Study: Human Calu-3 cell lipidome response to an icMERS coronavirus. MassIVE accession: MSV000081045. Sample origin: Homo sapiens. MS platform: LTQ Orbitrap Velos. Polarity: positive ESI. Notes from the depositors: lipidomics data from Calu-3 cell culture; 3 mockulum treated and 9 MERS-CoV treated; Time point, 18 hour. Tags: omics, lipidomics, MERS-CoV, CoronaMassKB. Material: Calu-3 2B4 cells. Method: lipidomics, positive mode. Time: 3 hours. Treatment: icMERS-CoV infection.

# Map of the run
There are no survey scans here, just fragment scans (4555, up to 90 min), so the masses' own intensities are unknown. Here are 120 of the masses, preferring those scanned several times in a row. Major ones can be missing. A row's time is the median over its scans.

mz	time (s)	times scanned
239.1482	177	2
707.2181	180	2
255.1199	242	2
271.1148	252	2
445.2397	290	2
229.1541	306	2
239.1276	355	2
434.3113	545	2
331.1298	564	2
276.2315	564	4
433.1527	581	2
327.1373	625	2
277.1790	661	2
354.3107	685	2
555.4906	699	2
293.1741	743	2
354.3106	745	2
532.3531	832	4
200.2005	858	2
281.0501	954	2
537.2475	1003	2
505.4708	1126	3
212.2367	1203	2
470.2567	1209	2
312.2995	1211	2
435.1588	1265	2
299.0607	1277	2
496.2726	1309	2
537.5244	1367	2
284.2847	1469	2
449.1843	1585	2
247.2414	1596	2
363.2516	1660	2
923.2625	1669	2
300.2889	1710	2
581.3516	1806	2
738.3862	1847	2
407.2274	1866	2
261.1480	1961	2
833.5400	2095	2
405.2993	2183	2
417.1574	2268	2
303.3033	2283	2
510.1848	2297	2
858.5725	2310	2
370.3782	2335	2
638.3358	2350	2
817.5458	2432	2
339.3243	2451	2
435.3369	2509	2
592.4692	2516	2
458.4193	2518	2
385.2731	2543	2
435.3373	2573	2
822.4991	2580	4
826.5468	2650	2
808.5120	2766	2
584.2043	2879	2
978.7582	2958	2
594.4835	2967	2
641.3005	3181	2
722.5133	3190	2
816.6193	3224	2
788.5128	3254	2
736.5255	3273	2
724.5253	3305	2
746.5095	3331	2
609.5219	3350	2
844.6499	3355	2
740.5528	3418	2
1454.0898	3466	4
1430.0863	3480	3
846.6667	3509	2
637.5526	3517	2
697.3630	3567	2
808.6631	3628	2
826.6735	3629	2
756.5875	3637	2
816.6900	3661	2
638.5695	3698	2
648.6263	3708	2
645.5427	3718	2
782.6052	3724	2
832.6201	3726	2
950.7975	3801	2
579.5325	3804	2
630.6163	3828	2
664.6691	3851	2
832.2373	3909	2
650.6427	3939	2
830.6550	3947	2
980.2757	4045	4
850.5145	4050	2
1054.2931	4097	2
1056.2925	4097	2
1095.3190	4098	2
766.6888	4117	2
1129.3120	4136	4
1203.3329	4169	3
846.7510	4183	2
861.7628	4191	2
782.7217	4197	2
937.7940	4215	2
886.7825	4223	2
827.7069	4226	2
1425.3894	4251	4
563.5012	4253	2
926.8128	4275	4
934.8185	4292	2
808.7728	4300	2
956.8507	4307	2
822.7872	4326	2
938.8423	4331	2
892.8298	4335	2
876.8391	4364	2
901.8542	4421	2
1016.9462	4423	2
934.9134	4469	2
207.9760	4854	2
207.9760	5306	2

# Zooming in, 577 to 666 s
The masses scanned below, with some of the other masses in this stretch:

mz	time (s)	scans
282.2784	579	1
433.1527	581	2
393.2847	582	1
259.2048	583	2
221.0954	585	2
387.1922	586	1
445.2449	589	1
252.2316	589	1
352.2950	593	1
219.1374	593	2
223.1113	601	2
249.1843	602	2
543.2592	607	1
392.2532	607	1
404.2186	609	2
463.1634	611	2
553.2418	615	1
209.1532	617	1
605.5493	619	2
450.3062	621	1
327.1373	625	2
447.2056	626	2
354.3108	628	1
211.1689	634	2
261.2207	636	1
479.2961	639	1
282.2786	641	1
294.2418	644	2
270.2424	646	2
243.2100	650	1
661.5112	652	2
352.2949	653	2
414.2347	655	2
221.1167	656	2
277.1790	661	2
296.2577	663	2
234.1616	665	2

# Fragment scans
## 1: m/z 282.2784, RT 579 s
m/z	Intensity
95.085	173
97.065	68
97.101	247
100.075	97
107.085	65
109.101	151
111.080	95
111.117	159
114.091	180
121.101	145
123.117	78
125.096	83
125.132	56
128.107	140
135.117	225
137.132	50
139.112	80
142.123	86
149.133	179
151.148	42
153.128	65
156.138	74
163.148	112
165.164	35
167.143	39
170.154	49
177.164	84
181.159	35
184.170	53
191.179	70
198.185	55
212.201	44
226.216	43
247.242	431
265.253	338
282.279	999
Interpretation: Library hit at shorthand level: FA 18:1 amide | C18H35NO | [M+H]+.

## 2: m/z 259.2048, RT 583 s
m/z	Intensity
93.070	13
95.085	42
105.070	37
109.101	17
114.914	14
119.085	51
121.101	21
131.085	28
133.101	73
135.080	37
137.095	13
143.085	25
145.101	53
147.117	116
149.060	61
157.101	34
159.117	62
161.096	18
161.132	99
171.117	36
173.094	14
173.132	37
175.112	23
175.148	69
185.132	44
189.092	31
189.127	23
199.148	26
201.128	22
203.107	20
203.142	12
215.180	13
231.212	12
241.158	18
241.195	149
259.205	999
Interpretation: Ion formula C18H27O+; adduct and structure open.

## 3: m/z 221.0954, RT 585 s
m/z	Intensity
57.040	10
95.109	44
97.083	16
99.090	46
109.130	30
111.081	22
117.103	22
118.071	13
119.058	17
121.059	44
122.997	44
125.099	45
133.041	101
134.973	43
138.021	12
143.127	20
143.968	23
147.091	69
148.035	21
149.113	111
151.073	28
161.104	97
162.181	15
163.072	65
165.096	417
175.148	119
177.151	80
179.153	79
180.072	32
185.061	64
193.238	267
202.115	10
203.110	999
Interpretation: Ion formula C16H13O+; adduct and structure open. This scan alone may not settle the call. Some main peaks are unassigned, so the spectrum may be mixed.

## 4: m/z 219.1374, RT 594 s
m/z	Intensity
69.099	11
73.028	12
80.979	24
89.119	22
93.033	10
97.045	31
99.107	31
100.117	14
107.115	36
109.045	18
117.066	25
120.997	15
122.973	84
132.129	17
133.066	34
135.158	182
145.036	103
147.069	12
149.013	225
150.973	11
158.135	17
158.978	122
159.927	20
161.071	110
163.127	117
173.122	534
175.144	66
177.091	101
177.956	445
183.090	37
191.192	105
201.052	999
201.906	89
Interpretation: Ion formula C14H19O2+; adduct and structure open. This scan alone may not settle the call. Some main peaks are unassigned, so the spectrum may be mixed.

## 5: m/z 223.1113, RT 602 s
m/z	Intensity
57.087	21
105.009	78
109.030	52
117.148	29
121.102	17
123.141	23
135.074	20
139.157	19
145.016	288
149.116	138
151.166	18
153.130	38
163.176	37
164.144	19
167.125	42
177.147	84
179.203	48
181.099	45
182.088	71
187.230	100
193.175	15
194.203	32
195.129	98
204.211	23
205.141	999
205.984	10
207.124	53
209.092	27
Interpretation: Ion formula C16H15O+; adduct and structure open. This scan alone may not settle the call. Some main peaks are unassigned, so the spectrum may be mixed.

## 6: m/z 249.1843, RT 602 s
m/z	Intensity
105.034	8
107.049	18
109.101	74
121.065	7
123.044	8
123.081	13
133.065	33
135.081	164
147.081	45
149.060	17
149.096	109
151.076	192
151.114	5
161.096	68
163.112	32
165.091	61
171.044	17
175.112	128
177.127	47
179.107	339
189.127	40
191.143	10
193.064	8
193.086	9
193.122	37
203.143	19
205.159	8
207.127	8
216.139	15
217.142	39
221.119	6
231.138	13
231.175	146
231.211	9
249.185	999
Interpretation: C16H25O2+; most likely C16H24O2 as [M+H]+. No structure assigned.

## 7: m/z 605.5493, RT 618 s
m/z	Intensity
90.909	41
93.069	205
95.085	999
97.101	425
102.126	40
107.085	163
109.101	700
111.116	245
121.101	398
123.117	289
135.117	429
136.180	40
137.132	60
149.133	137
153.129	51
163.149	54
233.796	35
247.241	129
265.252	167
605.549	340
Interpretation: C39H73O4+; most likely C39H74O5 as [M+H-H2O]+. No structure assigned.

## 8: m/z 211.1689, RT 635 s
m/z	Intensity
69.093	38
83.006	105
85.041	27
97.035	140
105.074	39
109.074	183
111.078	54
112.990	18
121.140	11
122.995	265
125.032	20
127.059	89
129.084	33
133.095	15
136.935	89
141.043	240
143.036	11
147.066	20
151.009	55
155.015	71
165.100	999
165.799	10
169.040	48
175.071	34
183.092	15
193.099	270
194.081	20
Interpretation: Ion formula C13H23O2+; adduct and structure open. This scan alone may not settle the call. Some main peaks are unassigned, so the spectrum may be mixed.

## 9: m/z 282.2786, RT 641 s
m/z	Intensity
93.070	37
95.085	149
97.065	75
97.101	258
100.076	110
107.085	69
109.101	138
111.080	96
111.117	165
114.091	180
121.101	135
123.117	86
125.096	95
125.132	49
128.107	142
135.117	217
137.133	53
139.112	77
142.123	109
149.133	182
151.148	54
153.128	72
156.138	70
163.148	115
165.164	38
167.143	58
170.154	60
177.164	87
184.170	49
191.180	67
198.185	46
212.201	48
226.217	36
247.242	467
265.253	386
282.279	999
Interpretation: [M+H]+ of FA 18:1 amide, C18H35NO; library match, given at the level the spectrum supports. Double-bond position and branching are not determined.

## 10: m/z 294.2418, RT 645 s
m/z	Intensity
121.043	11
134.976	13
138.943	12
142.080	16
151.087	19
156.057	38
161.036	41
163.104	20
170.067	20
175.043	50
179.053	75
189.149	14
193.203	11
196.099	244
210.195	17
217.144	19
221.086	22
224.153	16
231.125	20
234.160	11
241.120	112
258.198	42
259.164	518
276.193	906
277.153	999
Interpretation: Ion formula C18H32NO2+; adduct and structure open. This scan alone may not settle the call. Some main peaks are unassigned, so the spectrum may be mixed.

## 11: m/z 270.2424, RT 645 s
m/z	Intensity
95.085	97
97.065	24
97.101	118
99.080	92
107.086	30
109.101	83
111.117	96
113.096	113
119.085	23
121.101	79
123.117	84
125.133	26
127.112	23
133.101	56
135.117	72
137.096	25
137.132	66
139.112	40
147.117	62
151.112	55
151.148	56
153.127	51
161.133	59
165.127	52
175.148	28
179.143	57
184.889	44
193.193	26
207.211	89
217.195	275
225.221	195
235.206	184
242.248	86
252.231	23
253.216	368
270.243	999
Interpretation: Ion formula C16H32NO2+; adduct and structure open.

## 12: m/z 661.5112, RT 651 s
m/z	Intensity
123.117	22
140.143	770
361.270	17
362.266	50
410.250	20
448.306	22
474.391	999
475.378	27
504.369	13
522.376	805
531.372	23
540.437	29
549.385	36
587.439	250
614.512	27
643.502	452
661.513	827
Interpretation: Ranked ion formulas (unconfirmed): C37H70N2NaO6+ 0.10. Precursor loses H2O to 643.502. Fragments with one fitting formula: 140.143 C9H18N+.

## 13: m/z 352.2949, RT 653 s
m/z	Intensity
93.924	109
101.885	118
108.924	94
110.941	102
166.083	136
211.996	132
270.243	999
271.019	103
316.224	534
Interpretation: Ion formula probably C20H38N3O2+. This scan alone may not settle the call.

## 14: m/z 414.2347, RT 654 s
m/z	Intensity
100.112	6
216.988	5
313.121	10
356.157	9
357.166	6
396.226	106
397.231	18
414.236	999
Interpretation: C21H33N3NaO4+; most likely C21H33N3O4 as [M+Na]+. No structure assigned. Likely class: Benzene and substituted derivatives. This ion alone may not settle the call.

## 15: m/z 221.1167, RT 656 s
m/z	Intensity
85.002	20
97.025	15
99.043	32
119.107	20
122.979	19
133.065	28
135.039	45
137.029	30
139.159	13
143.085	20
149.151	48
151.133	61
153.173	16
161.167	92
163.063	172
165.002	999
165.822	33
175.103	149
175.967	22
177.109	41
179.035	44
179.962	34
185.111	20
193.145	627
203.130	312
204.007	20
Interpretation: Ion formula C13H17O3+; adduct and structure open. This scan alone may not settle the call. Some main peaks are unassigned, so the spectrum may be mixed.

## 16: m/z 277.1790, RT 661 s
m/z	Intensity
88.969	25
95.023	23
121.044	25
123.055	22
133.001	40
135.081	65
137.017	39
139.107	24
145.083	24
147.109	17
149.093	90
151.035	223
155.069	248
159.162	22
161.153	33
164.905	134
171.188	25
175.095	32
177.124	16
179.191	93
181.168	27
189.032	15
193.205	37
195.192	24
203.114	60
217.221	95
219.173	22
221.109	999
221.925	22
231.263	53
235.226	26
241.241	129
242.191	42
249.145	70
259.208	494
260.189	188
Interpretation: Ion formula C17H25O3+; adduct and structure open. This scan alone may not settle the call. Some main peaks are unassigned, so the spectrum may be mixed.

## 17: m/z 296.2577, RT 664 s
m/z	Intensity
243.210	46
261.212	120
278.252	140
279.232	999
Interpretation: C18H34NO2+; most likely C18H30O2 as [M+NH4]+. No structure assigned. This scan alone may not settle the call.

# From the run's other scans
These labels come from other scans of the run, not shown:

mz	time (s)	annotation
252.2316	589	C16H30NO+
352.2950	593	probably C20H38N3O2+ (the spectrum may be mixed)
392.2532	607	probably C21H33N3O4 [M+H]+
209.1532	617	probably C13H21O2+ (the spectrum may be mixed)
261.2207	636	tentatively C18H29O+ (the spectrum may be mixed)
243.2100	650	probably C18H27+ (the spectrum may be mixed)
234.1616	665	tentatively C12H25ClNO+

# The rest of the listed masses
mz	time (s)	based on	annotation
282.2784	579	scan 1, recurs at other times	putatively FA 18:1 amide, C18H35NO [M+H]+, usually a lab contaminant (perhaps background, or a peak's tail)
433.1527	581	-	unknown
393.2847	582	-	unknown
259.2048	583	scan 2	C18H27O+
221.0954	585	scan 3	probably C16H13O+ (the spectrum may be mixed)
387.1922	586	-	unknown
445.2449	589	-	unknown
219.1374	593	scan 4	probably C14H19O2+ (the spectrum may be mixed)
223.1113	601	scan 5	probably C16H15O+ (the spectrum may be mixed)
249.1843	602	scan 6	probably C16H24O2 [M+H]+
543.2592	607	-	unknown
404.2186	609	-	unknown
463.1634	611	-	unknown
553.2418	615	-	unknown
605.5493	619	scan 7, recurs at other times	probably C39H74O5 [M+H-H2O]+ (perhaps background, or a peak's tail)
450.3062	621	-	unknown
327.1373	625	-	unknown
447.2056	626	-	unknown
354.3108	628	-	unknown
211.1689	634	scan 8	probably C13H23O2+ (the spectrum may be mixed)
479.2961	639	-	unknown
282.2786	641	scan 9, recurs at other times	putatively FA 18:1 amide, C18H35NO [M+H]+, usually a lab contaminant (perhaps background, or a peak's tail)
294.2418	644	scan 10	probably C18H32NO2+ (the spectrum may be mixed)
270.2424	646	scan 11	C16H32NO2+
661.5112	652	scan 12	unknown
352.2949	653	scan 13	tentatively C20H38N3O2+
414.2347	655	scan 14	probably C21H33N3O4 [M+Na]+
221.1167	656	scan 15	probably C13H17O3+ (the spectrum may be mixed)
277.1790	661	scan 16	probably C17H25O3+ (the spectrum may be mixed)
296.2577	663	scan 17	probably C18H30O2 [M+NH4]+